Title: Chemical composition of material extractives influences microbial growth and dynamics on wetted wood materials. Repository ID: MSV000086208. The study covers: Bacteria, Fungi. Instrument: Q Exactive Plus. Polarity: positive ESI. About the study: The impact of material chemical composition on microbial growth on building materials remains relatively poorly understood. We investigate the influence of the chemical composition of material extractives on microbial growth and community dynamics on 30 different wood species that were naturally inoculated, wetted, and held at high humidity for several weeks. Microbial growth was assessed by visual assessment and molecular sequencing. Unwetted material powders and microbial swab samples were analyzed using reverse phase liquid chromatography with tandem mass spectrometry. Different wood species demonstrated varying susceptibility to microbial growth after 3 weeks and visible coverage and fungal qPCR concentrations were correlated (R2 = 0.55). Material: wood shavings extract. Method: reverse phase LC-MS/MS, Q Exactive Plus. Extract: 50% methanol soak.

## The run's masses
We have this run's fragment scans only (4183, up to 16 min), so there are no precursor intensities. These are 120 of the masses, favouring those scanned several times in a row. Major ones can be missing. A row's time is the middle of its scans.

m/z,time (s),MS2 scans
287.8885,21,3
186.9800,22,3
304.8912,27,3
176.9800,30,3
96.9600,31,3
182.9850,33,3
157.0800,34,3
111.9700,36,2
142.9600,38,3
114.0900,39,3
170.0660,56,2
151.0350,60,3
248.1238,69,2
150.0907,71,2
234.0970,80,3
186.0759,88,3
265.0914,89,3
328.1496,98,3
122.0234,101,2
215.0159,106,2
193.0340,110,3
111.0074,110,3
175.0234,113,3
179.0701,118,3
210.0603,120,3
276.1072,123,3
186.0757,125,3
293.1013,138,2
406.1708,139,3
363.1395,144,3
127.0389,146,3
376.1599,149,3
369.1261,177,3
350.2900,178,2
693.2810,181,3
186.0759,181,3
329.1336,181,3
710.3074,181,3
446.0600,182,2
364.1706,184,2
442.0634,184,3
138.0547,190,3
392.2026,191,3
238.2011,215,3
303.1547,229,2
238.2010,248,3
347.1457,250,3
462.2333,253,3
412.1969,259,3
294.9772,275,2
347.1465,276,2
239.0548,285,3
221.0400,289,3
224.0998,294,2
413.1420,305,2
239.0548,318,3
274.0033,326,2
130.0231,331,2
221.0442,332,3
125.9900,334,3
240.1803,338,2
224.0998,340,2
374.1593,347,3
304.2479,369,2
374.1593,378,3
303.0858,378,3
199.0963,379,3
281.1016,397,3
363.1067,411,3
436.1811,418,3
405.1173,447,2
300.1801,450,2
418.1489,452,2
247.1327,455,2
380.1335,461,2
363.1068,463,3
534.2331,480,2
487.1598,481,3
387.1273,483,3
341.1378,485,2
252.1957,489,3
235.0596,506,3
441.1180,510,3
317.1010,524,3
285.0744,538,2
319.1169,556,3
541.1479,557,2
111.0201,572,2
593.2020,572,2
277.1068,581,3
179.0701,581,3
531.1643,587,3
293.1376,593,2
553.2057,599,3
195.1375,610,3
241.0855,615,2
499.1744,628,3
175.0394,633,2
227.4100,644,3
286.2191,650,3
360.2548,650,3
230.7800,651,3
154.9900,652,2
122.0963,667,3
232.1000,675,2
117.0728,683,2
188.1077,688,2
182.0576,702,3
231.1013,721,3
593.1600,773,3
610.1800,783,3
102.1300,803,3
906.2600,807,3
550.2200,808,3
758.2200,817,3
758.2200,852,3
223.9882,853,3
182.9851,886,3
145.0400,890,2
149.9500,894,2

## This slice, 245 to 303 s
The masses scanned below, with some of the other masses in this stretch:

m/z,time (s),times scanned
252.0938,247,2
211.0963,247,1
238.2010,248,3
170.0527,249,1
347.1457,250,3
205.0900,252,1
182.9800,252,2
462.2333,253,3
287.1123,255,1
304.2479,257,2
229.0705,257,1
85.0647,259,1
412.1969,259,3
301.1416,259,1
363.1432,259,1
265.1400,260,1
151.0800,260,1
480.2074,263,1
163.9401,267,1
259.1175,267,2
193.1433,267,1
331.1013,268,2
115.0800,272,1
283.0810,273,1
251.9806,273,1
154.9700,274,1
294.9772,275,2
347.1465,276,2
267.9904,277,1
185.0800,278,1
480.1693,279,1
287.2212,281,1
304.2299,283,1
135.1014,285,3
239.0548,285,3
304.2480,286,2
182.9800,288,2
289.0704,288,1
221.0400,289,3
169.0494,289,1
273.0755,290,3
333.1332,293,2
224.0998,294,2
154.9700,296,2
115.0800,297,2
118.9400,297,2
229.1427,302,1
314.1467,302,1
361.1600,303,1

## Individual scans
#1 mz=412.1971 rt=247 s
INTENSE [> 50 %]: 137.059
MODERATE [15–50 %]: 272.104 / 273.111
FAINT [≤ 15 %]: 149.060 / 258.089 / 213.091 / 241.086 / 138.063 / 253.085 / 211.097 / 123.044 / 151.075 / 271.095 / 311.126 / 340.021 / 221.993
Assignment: Likely formula C20H26O8 ([M+NH4]+, ion C20H30NO8+). Confidence 0.78.
Peak assignments:
m/z 149.060 C9H9O2+
m/z 137.059 C8H9O2+

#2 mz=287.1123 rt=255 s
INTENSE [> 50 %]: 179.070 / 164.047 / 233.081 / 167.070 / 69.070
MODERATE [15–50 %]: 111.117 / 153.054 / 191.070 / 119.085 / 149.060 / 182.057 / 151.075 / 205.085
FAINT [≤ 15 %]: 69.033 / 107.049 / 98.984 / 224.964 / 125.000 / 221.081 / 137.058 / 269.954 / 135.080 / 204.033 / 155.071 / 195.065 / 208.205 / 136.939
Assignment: Likely formula C13H18O7 ([M+H]+, ion C13H19O7+). Confidence 0.76.
Peak assignments:
m/z 233.081 C13H13O4+ (loss of 3 H2O)
m/z 221.081 C12H13O4+
m/z 205.085 C12H13O3+
m/z 195.065 C10H11O4+ (loss of C3H8O3)
m/z 191.070 C11H11O3+
m/z 179.070 C10H11O3+
m/z 167.070 C9H11O3+
m/z 155.071 C8H11O3+
m/z 153.054 C8H9O3+
m/z 151.075 C9H11O2+
m/z 149.060 C9H9O2+
m/z 137.058 C8H9O2+
m/z 135.080 C9H11O+
m/z 119.085 C9H11+
m/z 111.117 C8H15+
m/z 107.049 C7H7O+
m/z 69.070 C5H9+
m/z 69.033 C4H5O+

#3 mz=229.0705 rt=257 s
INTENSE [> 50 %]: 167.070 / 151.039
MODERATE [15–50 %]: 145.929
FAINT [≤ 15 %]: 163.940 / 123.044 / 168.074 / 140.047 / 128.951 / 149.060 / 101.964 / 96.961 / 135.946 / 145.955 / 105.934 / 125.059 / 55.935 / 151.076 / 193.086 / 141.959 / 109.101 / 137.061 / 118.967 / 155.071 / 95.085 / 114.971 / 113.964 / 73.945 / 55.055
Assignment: Ion formula probably C10H13O6+. Confidence 0.60.
Peak assignments:
m/z 167.070 C9H11O3+ (loss of CH2O3)
m/z 151.039 C8H7O3+ (loss of C2H6O3)
m/z 149.060 C9H9O2+ (loss of CH4O4)
m/z 123.044 C7H7O2+

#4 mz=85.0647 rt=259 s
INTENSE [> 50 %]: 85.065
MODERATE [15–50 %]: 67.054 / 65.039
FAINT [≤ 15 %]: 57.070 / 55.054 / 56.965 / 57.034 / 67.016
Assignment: Ion formula C5H9O+; adduct and structure open. Confidence 1.00.
Peak assignments:
m/z 85.065 C5H9O+ (precursor)
m/z 67.054 C5H7+ (loss of H2O)
m/z 57.070 C4H9+ (loss of CO)
m/z 57.034 C3H5O+ (loss of C2H4)
m/z 55.054 C4H7+ (loss of CH2O)

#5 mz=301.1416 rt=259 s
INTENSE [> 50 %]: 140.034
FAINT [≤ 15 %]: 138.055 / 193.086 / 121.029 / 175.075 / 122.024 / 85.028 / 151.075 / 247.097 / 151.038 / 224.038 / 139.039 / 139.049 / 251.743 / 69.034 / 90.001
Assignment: Small ions: 140.034 C6H6NO3+, 85.028 C4H5O2+.

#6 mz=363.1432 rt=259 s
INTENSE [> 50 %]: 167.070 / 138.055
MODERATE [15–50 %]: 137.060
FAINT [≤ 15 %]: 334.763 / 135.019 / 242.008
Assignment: Ion formula probably C19H23O7+. Confidence 0.87.
Peak assignments:
m/z 167.070 C9H11O3+
m/z 137.060 C8H9O2+

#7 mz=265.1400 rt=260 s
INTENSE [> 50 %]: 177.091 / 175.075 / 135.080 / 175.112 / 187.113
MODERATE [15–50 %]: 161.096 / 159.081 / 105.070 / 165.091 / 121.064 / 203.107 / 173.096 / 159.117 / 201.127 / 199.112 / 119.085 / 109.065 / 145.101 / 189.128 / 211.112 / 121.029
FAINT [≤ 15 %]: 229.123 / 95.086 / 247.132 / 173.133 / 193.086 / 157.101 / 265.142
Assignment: Small ions: 95.086 C7H11+.

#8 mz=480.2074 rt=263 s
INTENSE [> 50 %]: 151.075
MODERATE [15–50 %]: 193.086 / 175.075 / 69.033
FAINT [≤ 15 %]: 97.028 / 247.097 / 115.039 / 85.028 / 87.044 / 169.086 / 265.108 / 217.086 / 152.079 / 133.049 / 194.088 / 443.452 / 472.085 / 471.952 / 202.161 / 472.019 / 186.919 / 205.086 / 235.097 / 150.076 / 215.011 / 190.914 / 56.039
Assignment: Tentatively COc1cc(CCOC2OC(COC3OCC(O)(CO)C3O)C(O)C(O)C2O)ccc1O or a related isomer (C20H30O12, [M+NH4]+). Confidence 0.50.
Peak assignments:
m/z 247.097 C14H15O4+
m/z 193.086 C11H13O3+
m/z 175.075 C11H11O2+
m/z 169.086 C9H13O3+
m/z 151.075 C9H11O2+
m/z 115.039 C5H7O3+
m/z 97.028 C5H5O2+
m/z 87.044 C4H7O2+
m/z 85.028 C4H5O2+
m/z 69.033 C4H5O+
Candidates for C20H30O12 [M+NH4]+, with the chance of each:
0.13 COc1cc(CCOC2OC(COC3OCC(O)(CO)C3O)C(O)C(O)C2O)ccc1O
0.05 COc1cc(CCO)ccc1OC1OC(COC2OCC(O)(CO)C2O)C(O)C(O)C1O
0.82 other

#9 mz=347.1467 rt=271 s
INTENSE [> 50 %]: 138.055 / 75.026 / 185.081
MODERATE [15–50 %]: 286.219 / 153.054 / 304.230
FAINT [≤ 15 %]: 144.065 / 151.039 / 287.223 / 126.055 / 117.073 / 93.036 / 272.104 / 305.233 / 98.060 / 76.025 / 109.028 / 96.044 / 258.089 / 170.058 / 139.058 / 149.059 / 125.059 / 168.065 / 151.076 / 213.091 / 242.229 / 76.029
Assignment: Ion formula probably C14H23N2O8+. Confidence 0.58.
Peak assignments:
m/z 185.081 C9H13O4+
m/z 153.054 C8H9O3+
m/z 151.039 C8H7O3+
m/z 144.065 C6H10NO3+
m/z 138.055 C7H8NO2+
m/z 126.055 C6H8NO2+
m/z 98.060 C5H8NO+
Candidates for C14H24N2O9 [M+H-H2O]+, with the chance of each:
0.11 (NAM)-A, CC(=O)NC1C(O)OC(CO)C(O)C1OC(C)C(=O)NC(C)C(=O)O
0.89 other

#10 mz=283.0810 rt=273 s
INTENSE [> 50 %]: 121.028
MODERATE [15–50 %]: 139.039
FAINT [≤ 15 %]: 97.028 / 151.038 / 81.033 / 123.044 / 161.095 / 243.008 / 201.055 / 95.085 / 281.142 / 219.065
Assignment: Ion formula C13H15O7+; adduct and structure open. Confidence 0.98.
Peak assignments:
m/z 161.095 C11H13O+
m/z 151.038 C8H7O3+
m/z 139.039 C7H7O3+
m/z 123.044 C7H7O2+
m/z 121.028 C7H5O2+
m/z 97.028 C5H5O2+
m/z 81.033 C5H5O+

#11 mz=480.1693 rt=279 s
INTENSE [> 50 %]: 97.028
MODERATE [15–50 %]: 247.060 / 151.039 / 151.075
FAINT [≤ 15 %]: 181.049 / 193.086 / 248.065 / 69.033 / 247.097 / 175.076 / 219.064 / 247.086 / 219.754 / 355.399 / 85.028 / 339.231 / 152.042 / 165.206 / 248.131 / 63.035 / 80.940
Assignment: Likely formula C19H26O13 ([M+NH4]+, ion C19H30NO13+). Confidence 0.96. Likely class: Tannins.
Peak assignments:
m/z 247.060 C13H11O5+
m/z 193.086 C11H13O3+
m/z 181.049 C9H9O4+
m/z 151.075 C9H11O2+
m/z 151.039 C8H7O3+
m/z 97.028 C5H5O2+
Candidates for C19H26O13 [M+NH4]+, with the chance of each:
0.12 COc1cc(C(=O)OCC2(O)COC(OCC3OC(O)C(O)C(O)C3O)C2O)ccc1O
0.88 other

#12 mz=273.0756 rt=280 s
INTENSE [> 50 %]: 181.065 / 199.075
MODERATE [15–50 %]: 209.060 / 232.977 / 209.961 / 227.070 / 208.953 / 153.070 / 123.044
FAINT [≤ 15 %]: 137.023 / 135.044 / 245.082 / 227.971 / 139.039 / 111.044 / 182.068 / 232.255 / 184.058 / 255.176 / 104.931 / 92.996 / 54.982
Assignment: Likely formula C15H12O5 ([M+H]+, ion C15H13O5+). Confidence 0.96.
Peak assignments:
m/z 245.082 C14H13O4+ (loss of CO)
m/z 227.070 C14H11O3+ (loss of CH2O2)
m/z 209.060 C14H9O2+ (loss of CH2O2 + H2O)
m/z 199.075 C13H11O2+ (loss of C2H2O3)
m/z 181.065 C13H9O+ (loss of C2H4O4)
m/z 153.070 C12H9+
m/z 139.039 C7H7O3+
m/z 137.023 C7H5O3+
m/z 135.044 C8H7O2+
m/z 123.044 C7H7O2+
m/z 111.044 C6H7O2+

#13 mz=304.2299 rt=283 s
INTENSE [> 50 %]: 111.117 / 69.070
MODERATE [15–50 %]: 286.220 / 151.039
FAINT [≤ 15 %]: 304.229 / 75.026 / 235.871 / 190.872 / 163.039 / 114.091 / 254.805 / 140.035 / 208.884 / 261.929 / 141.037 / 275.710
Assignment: Candidate ion formulas, none certain: C16H34NO2S+, score 0.24. Precursor loses H2O to 286.220. Small ions: 111.117 C8H15+, 69.070 C5H9+.

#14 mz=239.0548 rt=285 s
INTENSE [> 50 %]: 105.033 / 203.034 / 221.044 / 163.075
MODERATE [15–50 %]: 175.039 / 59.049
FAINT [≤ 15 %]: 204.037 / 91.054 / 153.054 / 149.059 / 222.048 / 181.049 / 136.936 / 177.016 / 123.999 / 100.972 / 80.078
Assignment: Likely formula C11H10O6 ([M+H]+, ion C11H11O6+). Confidence 0.95.
Peak assignments:
m/z 221.044 C11H9O5+ (loss of H2O)
m/z 203.034 C11H7O4+ (loss of 2 H2O)
m/z 181.049 C9H9O4+ (loss of C2H2O2)
m/z 175.039 C10H7O3+ (loss of CH2O2 + H2O)
m/z 153.054 C8H9O3+ (loss of C3H2O3)
m/z 149.059 C9H9O2+ (loss of C2H2O4)
m/z 105.033 C7H5O+
m/z 91.054 C7H7+
m/z 59.049 C3H7O+

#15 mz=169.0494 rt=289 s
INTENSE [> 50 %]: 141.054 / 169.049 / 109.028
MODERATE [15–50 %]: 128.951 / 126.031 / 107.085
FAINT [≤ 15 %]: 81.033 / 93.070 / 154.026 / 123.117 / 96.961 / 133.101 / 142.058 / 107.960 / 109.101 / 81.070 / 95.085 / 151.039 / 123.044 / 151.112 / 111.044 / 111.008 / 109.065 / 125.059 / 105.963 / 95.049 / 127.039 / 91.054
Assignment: Likely formula C8H8O4 ([M+H]+, ion C8H9O4+). Confidence 0.99.
Peak assignments:
m/z 169.049 C8H9O4+ (precursor)
m/z 141.054 C7H9O3+ (loss of CO)
m/z 109.028 C6H5O2+ (loss of C2H4O2)
m/z 81.070 C6H9+ (loss of C2O4)
m/z 81.033 C5H5O+ (loss of C3H4O3)
Candidates for C8H8O4 [M+H]+, with the chance of each:
0.16 2,6-Dimethoxyquinone, COC1=CC(=O)C=C(OC)C1=O
0.10 2,5-Dimethoxy-1,4-benzoquinone, COC1=CC(=O)C(OC)=CC1=O
0.04 4,5-dimethoxycyclohexa-3,5-diene-1,2-dione, COC1=CC(=O)C(=O)C=C1OC
0.04 3,5-dimethoxycyclohexa-3,5-diene-1,2-dione, COC1=CC(=O)C(=O)C(OC)=C1
0.66 other

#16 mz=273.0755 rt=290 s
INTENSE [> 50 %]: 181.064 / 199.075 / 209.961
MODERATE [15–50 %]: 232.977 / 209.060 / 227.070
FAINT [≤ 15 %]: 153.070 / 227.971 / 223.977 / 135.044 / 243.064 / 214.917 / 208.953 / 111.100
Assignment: Likely formula C15H12O5 ([M+H]+, ion C15H13O5+). Confidence 0.97.
Peak assignments:
m/z 243.064 C14H11O4+ (loss of CH2O)
m/z 227.070 C14H11O3+ (loss of CH2O2)
m/z 209.060 C14H9O2+ (loss of CH2O2 + H2O)
m/z 199.075 C13H11O2+ (loss of C2H2O3)
m/z 181.064 C13H9O+ (loss of C2H4O4)
m/z 153.070 C12H9+
m/z 135.044 C8H7O2+

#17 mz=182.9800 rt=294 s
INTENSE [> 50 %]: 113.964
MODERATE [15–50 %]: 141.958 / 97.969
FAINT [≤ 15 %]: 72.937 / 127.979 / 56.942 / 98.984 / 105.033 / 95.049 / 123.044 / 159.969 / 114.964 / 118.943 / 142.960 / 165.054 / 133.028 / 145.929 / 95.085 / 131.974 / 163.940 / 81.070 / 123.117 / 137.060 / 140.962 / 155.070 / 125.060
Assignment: Reads as inorganic or metal-containing ion. Confidence 0.80.

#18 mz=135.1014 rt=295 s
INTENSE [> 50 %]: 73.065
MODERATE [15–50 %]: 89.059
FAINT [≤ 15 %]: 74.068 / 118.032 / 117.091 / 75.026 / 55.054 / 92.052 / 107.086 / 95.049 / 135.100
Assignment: [M+H]+ of C6H14O3, probably 2-(2-Ethoxyethoxy)ethanol, CCOCCOCCO. Confidence 0.80. Likely class: Organooxygen compounds.
Peak assignments:
m/z 135.100 C6H15O3+ (precursor)
m/z 89.059 C4H9O2+ (loss of C2H6O)
m/z 73.065 C4H9O+ (*CCOCC)
Candidates for C6H14O3 [M+H]+, with the chance of each:
0.80 2-(2-Ethoxyethoxy)ethanol, CCOCCOCCO
0.20 other

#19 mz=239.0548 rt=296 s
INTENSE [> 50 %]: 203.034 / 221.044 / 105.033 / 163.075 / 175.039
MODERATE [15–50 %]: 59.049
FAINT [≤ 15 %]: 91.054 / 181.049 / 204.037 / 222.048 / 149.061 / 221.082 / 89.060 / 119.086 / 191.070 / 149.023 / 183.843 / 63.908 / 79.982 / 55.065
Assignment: Likely formula C11H10O6 ([M+H]+, ion C11H11O6+). Confidence 0.95.
Peak assignments:
m/z 221.044 C11H9O5+ (loss of H2O)
m/z 203.034 C11H7O4+ (loss of 2 H2O)
m/z 181.049 C9H9O4+ (loss of C2H2O2)
m/z 175.039 C10H7O3+ (loss of CH2O2 + H2O)
m/z 105.033 C7H5O+
m/z 91.054 C7H7+
m/z 59.049 C3H7O+

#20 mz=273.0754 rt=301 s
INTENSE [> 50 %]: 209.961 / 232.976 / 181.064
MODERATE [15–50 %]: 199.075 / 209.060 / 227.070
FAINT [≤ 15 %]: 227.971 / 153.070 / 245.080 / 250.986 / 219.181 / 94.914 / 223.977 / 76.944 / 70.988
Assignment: Likely formula C15H12O5 ([M+H]+, ion C15H13O5+). Some main peaks are unassigned, so the spectrum may be mixed.

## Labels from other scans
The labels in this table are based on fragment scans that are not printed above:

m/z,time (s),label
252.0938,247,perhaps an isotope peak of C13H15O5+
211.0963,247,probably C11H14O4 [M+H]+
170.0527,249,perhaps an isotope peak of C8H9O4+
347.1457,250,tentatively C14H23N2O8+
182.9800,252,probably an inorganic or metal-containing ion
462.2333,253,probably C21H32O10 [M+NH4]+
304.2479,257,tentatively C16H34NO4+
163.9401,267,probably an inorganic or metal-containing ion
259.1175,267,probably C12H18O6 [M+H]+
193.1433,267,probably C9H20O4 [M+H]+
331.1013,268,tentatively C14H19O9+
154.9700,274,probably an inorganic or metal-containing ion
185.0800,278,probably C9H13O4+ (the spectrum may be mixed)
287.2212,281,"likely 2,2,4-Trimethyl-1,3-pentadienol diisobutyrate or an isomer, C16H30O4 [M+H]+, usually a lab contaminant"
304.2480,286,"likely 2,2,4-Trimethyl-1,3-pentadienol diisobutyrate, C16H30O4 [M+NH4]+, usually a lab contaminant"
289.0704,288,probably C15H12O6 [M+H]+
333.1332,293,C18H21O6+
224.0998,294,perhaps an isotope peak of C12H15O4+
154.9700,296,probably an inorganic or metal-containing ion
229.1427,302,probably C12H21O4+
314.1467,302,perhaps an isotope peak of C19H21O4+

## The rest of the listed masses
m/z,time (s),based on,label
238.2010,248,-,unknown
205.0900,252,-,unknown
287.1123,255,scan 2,probably C13H18O7 [M+H]+
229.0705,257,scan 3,tentatively C10H13O6+
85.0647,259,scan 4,C5H9O+
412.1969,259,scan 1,probably C20H26O8 [M+NH4]+
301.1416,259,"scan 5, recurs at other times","unknown (perhaps background, or a peak's tail)"
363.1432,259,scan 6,tentatively C19H23O7+
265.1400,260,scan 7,unknown
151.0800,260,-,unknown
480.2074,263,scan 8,"tentatively COc1cc(CCOC2OC(COC3OCC(O)(CO)C3O)C(O)C(O)C2O)ccc1O or an isomer, C20H30O12 [M+NH4]+"
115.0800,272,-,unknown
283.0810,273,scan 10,C13H15O7+
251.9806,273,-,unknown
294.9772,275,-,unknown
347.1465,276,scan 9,tentatively C14H23N2O8+
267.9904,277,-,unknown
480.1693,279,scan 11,probably C19H26O13 [M+NH4]+
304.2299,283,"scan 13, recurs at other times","unknown (perhaps background, or a peak's tail)"
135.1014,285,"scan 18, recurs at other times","likely 2-(2-Ethoxyethoxy)ethanol, C6H14O3 [M+H]+, usually a lab contaminant (perhaps background, or a peak's tail)"
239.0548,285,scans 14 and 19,probably C11H10O6 [M+H]+
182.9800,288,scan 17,probably an inorganic or metal-containing ion
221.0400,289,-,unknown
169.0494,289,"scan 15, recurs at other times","probably C8H8O4 [M+H]+ (perhaps background, or a peak's tail)"
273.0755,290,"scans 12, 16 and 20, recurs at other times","probably C15H12O5 [M+H]+ (perhaps background, or a peak's tail)"
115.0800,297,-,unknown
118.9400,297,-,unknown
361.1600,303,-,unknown